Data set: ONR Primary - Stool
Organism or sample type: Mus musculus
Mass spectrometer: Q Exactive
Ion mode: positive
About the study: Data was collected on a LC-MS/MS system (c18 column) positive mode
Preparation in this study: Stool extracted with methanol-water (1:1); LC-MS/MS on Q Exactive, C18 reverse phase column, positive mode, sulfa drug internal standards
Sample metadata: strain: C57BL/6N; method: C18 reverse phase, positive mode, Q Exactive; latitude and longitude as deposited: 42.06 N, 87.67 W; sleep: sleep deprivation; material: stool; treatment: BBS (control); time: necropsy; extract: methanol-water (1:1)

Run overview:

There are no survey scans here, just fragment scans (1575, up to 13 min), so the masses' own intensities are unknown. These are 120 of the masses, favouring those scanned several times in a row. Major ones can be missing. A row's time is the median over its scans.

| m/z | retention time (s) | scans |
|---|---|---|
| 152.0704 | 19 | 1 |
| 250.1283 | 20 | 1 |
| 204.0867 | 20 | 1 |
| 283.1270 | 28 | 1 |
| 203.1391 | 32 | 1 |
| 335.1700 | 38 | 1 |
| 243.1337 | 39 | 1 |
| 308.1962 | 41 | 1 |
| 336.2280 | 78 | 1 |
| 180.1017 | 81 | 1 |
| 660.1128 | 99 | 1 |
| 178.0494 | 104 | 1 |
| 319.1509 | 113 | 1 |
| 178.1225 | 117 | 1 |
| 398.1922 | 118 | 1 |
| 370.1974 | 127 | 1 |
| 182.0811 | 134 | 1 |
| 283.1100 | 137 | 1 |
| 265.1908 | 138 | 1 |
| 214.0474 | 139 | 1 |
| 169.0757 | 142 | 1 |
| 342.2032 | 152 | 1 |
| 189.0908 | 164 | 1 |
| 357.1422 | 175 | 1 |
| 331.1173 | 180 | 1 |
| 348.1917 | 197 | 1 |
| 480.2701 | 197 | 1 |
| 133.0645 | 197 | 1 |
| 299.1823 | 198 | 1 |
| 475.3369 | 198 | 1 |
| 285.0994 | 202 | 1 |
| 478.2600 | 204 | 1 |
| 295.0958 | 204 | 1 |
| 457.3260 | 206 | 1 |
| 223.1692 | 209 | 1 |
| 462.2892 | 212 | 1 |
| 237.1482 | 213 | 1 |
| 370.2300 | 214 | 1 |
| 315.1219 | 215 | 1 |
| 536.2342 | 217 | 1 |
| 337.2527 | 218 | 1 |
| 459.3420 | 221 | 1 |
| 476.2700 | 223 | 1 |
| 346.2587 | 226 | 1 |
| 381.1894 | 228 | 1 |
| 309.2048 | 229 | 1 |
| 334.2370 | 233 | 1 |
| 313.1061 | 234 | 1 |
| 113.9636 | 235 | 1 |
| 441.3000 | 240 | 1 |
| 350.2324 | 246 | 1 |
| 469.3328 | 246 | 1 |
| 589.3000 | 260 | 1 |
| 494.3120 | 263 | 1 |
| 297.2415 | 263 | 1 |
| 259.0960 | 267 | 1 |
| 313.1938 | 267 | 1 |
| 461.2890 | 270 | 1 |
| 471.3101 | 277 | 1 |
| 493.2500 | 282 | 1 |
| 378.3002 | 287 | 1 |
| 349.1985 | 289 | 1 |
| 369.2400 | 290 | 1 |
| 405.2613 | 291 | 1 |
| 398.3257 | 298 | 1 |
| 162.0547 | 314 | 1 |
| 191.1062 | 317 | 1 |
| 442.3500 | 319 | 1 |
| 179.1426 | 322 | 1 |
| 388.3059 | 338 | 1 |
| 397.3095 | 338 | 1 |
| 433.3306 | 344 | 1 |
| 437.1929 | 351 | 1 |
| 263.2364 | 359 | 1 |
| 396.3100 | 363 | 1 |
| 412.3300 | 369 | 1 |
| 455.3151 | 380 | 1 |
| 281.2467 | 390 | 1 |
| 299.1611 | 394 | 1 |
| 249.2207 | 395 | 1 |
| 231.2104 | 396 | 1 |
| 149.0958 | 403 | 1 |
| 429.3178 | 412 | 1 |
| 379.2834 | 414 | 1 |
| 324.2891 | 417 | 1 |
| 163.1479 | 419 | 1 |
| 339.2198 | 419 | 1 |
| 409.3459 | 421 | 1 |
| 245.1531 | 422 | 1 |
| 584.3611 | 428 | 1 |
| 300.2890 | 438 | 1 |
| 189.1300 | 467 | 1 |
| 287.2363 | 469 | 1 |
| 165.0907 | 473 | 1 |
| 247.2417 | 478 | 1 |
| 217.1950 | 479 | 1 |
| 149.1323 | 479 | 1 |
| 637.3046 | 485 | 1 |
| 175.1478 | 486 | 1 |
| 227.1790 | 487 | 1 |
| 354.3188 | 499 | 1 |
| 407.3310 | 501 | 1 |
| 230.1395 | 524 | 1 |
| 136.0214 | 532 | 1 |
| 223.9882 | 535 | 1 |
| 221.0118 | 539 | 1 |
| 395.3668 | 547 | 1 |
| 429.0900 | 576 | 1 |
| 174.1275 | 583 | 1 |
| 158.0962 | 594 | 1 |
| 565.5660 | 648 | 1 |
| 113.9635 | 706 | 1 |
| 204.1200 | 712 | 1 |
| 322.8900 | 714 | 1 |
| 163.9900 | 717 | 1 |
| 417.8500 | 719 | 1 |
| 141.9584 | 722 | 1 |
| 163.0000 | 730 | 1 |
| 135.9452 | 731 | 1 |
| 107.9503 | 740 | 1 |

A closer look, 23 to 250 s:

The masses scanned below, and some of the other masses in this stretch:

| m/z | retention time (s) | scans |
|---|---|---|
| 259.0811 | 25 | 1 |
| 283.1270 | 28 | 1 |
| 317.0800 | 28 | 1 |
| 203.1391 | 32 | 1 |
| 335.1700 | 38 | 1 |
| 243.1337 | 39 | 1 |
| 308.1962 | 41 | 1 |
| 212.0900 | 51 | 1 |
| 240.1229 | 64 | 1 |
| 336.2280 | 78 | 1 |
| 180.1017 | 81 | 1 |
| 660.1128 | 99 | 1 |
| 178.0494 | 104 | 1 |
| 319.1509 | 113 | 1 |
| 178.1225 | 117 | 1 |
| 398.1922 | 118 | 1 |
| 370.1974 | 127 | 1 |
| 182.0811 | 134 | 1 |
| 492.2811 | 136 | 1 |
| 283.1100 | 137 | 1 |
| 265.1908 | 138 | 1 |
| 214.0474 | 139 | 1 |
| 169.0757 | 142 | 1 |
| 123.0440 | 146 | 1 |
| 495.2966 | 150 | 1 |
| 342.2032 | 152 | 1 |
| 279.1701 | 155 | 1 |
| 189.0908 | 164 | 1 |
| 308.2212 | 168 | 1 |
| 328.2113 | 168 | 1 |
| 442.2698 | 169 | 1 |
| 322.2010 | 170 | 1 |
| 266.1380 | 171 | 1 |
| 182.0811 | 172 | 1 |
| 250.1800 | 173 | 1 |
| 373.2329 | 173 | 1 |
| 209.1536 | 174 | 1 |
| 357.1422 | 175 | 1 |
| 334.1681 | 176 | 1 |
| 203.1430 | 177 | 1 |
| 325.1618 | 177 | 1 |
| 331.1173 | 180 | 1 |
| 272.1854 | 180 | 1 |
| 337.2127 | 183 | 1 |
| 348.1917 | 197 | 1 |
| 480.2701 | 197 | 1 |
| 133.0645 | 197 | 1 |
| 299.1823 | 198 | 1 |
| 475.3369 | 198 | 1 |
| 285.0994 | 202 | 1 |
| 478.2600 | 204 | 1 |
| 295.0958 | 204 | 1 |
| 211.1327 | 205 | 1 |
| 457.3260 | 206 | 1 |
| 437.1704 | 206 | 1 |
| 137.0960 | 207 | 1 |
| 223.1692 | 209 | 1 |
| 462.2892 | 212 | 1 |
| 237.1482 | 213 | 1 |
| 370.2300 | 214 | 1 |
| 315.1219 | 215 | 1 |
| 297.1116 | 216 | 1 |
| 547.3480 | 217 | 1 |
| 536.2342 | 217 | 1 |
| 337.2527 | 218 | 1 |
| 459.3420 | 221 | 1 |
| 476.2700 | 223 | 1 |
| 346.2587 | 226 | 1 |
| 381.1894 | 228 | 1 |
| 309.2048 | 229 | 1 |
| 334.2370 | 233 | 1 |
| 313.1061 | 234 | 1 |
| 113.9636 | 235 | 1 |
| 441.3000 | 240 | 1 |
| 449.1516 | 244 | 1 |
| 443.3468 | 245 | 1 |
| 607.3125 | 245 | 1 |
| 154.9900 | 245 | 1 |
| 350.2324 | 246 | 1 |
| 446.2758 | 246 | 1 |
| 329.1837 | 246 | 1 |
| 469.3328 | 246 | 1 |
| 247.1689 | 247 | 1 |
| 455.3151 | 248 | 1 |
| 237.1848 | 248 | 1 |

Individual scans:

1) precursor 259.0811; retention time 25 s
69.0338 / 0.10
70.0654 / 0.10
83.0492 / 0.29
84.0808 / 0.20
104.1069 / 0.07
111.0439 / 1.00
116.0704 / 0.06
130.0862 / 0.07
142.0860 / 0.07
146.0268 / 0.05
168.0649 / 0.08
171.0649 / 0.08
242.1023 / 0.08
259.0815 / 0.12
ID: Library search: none. No formula scored well. Precursor loses C6H8O6 to 83.0492. By mass alone: 111.0439 C6H7O2+, 84.0808 C5H10N+, 83.0492 C5H7O+, 70.0654 C4H8N+, 69.0338 C4H5O+.

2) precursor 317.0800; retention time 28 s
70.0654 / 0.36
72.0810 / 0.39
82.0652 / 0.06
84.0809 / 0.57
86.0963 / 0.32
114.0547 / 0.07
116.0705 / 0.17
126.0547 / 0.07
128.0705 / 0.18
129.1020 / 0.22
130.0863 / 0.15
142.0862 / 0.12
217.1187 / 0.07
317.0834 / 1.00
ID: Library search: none. Ranked ion formulas (unconfirmed): C12H17N2O6S+, score 0.65. If right, neutral C12H16N2O6S, [M+H]+. Assuming C12H17N2O6S+: assigned ions: 129.1020 C6H13N2O+, 128.0705 C6H10NO2+, 86.0963 C5H12N+, 84.0809 C5H10N+, 72.0810 C4H10N+, 70.0654 C4H8N+.

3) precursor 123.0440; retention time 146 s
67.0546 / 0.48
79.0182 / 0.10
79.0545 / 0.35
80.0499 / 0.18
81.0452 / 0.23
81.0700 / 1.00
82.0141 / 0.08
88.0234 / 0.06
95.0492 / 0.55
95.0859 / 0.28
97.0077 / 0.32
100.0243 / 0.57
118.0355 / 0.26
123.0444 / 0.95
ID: Assigned ions: 95.0492 C6H7O+, 79.0545 C6H7+, 79.0182 C5H3O+, 67.0546 C5H7+. Likely formula C7H6O2 ([M+H]+, ion C7H7O2+).

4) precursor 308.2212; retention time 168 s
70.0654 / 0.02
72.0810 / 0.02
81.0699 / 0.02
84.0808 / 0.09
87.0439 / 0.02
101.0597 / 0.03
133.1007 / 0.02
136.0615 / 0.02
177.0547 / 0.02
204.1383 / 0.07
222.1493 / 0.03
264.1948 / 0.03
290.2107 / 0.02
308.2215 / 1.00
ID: Fragments: 264.1948 C16H26NO2+, 222.1493 C13H20NO2+, 204.1383 C13H18NO+, 84.0808 C5H10N+. Ion formula C18H30NO3+; adduct and structure open.

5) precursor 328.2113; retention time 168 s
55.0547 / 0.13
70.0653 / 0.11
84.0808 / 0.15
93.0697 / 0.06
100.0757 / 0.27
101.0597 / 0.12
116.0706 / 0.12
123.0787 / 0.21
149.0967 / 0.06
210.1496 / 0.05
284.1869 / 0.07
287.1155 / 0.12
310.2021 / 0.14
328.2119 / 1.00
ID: Fragment formulas: 310.2021 C17H28NO4+, 100.0757 C5H10NO+, 84.0808 C5H10N+, 55.0547 C4H7+. Ion formula C17H30NO5+; adduct and structure open.

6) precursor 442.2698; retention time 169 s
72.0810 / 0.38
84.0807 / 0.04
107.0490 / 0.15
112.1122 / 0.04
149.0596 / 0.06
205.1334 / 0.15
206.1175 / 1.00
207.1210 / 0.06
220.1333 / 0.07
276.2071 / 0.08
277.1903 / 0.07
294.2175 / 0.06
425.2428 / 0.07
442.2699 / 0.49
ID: Assigned ions: 206.1175 C12H16NO2+, 72.0810 C4H10N+. Likely formula C25H35N3O4 ([M+H]+, ion C25H36N3O4+). Class: Phenols.
Chance of each structure for C25H35N3O4 [M+H]+: NCCCCN(CCCNC(=O)CCc1ccc(O)cc1)C(=O)CCc1ccc(O)cc1 (in silico), p=17%; O=C(CCc1ccc(O)cc1)NCCCCNCCCNC(=O)CCc1ccc(O)cc1 (in silico), p=3%; other, p=80%

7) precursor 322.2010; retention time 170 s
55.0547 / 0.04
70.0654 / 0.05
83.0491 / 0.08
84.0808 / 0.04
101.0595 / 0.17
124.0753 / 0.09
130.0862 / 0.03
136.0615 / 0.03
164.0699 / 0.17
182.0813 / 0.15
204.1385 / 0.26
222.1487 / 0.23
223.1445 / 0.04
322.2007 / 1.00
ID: Fragment formulas: 222.1487 C13H20NO2+, 204.1385 C13H18NO+, 182.0813 C9H12NO3+, 164.0699 C9H10NO2+, 124.0753 C7H10NO+, 101.0595 C5H9O2+. Ion formula C18H28NO4+; adduct and structure open.

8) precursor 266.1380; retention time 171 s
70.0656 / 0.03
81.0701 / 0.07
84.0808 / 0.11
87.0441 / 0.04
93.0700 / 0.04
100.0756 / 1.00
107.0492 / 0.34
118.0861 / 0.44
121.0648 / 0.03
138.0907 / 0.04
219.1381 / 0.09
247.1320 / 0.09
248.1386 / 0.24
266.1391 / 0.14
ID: Fragment formulas: 138.0907 C8H12NO+, 118.0861 C5H12NO2+, 107.0492 C7H7O+, 100.0756 C5H10NO+, 84.0808 C5H10N+, 81.0701 C6H9+. Ion formula C14H20NO4+; adduct and structure open.

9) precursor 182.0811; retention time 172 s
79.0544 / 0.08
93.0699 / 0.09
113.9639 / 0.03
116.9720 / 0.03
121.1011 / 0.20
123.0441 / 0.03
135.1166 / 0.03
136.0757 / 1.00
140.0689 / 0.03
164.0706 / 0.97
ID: Assigned product ions: 164.0706 C9H10NO2+, 136.0757 C8H10NO+. Ion formula C9H12NO3+; adduct and structure open.

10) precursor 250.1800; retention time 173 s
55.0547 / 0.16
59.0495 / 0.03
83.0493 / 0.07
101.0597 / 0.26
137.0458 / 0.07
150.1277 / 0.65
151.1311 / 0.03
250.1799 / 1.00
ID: Fragments: 150.1277 C10H16N+, 101.0597 C5H9O2+. Ion formula C15H24NO2+; adduct and structure open.

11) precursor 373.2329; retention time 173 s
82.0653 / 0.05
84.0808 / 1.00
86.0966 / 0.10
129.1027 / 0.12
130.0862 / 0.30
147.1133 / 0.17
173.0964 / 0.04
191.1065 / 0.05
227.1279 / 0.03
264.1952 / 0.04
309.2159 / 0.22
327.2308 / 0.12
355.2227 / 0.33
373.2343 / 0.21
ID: Assigned product ions: 355.2227 C18H31N2O5+, 309.2159 C17H29N2O3+, 147.1133 C6H15N2O2+, 130.0862 C6H12NO2+, 129.1027 C6H13N2O+, 84.0808 C5H10N+. Likely formula C18H32N2O6 ([M+H]+, ion C18H33N2O6+). Class: Carboxylic acids and derivatives.

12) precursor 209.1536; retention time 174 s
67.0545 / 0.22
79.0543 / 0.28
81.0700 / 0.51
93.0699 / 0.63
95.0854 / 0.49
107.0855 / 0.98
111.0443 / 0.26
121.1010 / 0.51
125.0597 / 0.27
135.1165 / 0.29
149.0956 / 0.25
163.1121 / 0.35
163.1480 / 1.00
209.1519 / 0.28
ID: Peaks explained: 163.1480 C12H19+, 121.1010 C9H13+, 107.0855 C8H11+, 95.0854 C7H11+, 93.0699 C7H9+, 81.0700 C6H9+. Ion formula C13H21O2+; adduct and structure open.

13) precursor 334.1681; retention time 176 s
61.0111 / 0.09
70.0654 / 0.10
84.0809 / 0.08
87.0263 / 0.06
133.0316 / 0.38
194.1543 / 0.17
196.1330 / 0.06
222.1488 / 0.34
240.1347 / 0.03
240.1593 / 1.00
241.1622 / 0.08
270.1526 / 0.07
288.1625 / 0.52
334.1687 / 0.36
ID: Likely formula C15H27NO5S ([M+H]+, ion C15H28NO5S+). Class: Carboxylic acids and derivatives.
Chance of each structure for C15H27NO5S [M+H]+: CSCCC(NC(=O)CCCCCCCCC(=O)O)C(=O)O (in silico), p=20%; other, p=80%

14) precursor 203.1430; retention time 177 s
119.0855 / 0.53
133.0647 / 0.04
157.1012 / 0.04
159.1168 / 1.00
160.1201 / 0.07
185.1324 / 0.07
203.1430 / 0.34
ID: Fragment formulas: 159.1168 C12H15+, 119.0855 C9H11+. Ion formula C14H19O+; adduct and structure open. May be an in-source fragment.

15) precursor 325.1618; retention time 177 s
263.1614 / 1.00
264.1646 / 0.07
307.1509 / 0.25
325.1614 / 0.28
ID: Fragments: 307.1509 C15H24NaO5+, 263.1614 C14H24NaO3+. Likely formula C15H26O6 ([M+Na]+, ion C15H26NaO6+).

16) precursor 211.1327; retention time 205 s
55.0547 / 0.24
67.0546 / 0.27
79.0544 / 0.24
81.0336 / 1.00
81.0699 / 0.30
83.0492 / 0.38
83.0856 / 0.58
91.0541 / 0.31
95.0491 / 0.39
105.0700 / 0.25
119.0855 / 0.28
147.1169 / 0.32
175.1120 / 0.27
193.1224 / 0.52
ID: Assigned product ions: 147.1169 C11H15+, 95.0491 C6H7O+, 91.0541 C7H7+, 83.0856 C6H11+, 83.0492 C5H7O+, 81.0336 C5H5O+. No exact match. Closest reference: Dodecanedioic acid, O=C(O)CCCCCCCCCCC(=O)O ([M+H-H2O]+ 213.1485), shifted by -2.0157 (-H2). Ion formula C12H19O3+. The formula is firmer than the structure.

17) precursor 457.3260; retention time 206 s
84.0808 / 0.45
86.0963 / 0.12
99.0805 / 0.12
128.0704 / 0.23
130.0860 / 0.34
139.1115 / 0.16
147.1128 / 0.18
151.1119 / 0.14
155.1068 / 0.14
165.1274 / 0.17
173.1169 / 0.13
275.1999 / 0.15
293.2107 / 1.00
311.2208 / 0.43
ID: Ion formula probably C24H45N2O6+. This ion alone may not settle the call.

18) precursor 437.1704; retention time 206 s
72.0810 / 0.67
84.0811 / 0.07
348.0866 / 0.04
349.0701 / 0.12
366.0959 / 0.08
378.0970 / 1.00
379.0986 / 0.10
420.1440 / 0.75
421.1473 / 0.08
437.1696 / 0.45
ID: Assigned product ions: 420.1440 C24H22NO6+, 378.0970 C21H16NO6+. Ion formula probably C24H25N2O6+.

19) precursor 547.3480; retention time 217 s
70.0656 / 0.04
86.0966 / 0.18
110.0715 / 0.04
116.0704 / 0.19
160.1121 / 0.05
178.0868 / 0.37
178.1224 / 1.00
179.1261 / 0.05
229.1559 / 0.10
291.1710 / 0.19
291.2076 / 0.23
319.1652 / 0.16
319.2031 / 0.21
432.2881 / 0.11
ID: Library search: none. No formula scored well. By mass alone: 160.1121 C11H14N+, 116.0704 C5H10NO2+, 86.0966 C5H12N+.

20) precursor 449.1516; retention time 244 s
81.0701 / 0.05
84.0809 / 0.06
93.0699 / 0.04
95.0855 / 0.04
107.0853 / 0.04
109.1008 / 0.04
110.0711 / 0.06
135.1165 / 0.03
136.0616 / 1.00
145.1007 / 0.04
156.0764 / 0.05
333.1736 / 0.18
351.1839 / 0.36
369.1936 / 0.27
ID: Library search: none. No formula scored well. By mass alone: 136.0616 C5H6N5+, 110.0711 C5H8N3+, 84.0809 C5H10N+, 81.0701 C6H9+.

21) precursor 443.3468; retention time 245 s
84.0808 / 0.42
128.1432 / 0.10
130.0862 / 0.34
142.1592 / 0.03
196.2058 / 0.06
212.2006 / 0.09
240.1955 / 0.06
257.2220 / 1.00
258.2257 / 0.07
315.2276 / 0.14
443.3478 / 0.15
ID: Ion formula probably C24H47N2O5+. A better scan would help confirm this.

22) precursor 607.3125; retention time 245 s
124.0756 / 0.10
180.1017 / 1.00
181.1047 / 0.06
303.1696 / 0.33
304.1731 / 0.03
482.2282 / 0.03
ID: Likely formula C33H42N4O7 ([M+H]+, ion C33H43N4O7+). Class: Tetrapyrroles and derivatives.

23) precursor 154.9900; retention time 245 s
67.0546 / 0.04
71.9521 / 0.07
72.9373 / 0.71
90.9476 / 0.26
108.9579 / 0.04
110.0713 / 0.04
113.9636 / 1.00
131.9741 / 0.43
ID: Reads as inorganic or metal-containing ion.

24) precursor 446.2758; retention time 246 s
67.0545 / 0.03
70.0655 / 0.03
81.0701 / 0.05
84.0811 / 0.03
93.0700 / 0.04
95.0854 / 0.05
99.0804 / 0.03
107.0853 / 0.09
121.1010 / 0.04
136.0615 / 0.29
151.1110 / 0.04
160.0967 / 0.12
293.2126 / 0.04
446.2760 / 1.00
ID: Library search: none. Ranked ion formulas (unconfirmed): C23H36N5O4+, score 0.14. By mass alone: 160.0967 C7H14NO3+, 136.0615 C5H6N5+, 107.0853 C8H11+, 95.0854 C7H11+, 81.0701 C6H9+.

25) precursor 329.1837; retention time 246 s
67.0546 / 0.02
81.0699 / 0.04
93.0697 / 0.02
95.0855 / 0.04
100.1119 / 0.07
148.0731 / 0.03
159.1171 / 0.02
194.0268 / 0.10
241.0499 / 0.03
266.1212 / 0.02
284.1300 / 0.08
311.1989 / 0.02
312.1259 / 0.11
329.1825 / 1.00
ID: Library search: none. No formula scored well. By mass alone: 159.1171 C12H15+, 100.1119 C6H14N+, 95.0855 C7H11+, 93.0697 C7H9+, 81.0699 C6H9+.

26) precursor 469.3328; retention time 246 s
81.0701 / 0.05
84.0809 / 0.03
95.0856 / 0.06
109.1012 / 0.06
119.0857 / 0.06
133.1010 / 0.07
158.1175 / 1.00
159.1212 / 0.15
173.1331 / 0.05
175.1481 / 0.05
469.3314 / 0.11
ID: Assigned ions: 175.1481 C13H19+, 133.1010 C10H13+, 119.0857 C9H11+, 109.1012 C8H13+, 95.0856 C7H11+, 81.0701 C6H9+. Ion formula probably C30H45O4+. Some main peaks are unassigned, so the spectrum may be mixed.

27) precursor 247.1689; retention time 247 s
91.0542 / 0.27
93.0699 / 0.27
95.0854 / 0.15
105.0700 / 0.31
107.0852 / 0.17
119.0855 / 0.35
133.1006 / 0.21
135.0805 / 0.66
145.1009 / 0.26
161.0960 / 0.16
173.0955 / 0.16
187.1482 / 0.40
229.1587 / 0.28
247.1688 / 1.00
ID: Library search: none. No formula scored well. Precursor loses H2O to 229.1587, C2H4O2 to 187.1482. By mass alone: 135.0805 C9H11O+, 119.0855 C9H11+, 105.0700 C8H9+, 93.0699 C7H9+, 91.0542 C7H7+.

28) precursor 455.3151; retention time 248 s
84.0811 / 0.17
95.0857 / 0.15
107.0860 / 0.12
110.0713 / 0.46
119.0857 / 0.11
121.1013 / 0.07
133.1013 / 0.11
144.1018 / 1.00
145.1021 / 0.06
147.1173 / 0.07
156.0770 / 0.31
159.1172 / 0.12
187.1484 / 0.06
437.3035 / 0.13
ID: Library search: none. No formula scored well. Precursor loses H2O to 437.3035. By mass alone: 144.1018 C7H14NO2+, 110.0713 C5H8N3+, 107.0860 C8H11+, 95.0857 C7H11+, 84.0811 C5H10N+.

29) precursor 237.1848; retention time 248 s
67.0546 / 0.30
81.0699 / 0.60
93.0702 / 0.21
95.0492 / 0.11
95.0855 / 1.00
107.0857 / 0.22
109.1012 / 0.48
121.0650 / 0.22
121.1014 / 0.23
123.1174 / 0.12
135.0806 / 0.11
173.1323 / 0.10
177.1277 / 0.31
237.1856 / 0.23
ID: Ion formula C15H25O2+; adduct and structure open. A better scan would help confirm this.

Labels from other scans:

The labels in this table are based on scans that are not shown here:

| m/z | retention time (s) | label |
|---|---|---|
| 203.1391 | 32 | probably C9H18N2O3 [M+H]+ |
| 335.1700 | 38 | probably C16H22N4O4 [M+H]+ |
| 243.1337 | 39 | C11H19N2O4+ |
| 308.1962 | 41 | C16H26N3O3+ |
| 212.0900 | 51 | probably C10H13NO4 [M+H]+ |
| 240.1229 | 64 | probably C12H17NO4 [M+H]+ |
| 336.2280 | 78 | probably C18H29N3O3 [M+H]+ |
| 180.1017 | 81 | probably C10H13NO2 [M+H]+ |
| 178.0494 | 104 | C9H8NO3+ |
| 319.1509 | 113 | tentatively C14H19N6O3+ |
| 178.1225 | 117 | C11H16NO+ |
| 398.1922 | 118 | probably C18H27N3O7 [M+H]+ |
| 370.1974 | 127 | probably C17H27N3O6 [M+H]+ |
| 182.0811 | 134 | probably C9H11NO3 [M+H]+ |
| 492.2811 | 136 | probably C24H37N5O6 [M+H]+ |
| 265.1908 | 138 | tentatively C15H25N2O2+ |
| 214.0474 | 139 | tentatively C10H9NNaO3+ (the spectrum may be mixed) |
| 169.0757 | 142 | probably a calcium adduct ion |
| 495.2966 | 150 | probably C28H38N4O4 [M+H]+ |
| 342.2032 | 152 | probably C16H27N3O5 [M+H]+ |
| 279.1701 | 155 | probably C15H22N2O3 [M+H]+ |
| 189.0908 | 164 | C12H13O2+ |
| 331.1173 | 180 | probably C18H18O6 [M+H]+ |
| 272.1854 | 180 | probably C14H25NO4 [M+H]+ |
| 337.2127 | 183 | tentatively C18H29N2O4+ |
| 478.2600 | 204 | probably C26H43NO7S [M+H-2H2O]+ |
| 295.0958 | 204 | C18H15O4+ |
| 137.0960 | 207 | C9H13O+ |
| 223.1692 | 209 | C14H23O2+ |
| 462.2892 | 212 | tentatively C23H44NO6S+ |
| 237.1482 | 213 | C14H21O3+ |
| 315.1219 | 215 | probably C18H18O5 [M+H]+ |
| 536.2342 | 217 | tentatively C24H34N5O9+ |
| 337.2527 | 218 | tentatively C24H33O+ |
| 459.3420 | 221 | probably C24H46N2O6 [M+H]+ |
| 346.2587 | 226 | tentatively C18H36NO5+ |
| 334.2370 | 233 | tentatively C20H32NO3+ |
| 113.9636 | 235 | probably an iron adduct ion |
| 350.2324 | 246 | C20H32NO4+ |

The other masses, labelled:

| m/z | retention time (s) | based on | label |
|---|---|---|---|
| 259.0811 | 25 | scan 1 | unlabelled |
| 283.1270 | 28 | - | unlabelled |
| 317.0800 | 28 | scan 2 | unlabelled |
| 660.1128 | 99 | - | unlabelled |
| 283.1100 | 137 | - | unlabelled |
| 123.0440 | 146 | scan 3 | probably C7H6O2 [M+H]+ |
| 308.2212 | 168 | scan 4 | C18H30NO3+ |
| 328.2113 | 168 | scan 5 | C17H30NO5+ |
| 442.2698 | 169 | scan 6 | probably C25H35N3O4 [M+H]+ |
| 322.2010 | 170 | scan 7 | C18H28NO4+ |
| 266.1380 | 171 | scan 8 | C14H20NO4+ |
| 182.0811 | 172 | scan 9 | C9H12NO3+ |
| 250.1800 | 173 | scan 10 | C15H24NO2+ |
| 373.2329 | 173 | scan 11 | probably C18H32N2O6 [M+H]+ |
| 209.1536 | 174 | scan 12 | C13H21O2+ |
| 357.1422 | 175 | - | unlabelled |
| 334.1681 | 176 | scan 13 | probably C15H27NO5S [M+H]+ |
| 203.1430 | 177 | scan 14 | C14H19O+ |
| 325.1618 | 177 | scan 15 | probably C15H26O6 [M+Na]+ |
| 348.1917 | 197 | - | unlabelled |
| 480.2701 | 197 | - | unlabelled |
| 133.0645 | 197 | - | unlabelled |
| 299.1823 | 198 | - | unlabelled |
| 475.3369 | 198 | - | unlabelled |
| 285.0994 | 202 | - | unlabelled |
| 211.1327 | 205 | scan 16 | C12H19O3+ |
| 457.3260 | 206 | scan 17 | tentatively C24H45N2O6+ |
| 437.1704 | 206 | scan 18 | tentatively C24H25N2O6+ |
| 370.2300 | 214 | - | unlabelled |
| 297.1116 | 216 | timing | probably [M+H-H2O]+ of the molecule that gives 315.1219 (C18H18O5) |
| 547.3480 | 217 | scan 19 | unlabelled |
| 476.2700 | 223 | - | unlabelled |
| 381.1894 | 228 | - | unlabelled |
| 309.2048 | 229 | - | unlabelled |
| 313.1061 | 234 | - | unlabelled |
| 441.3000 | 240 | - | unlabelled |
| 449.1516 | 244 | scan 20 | unlabelled |
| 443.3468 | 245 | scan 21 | tentatively C24H47N2O5+ |
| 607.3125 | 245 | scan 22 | probably C33H42N4O7 [M+H]+ |
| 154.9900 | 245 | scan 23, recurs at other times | probably an inorganic or metal-containing ion (perhaps background, or a peak's tail) |
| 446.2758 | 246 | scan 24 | unlabelled |
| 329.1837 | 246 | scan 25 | unlabelled |
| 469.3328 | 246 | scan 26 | tentatively C30H45O4+ (the spectrum may be mixed) |
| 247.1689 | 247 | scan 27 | unlabelled |
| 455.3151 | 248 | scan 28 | unlabelled |
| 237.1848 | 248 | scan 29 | probably C15H25O2+ |

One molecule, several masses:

- At 215 s, 2 masses probably come from one molecule, C18H18O5: 315.1219 [M+H]+ and 297.1116 [M+H-H2O]+.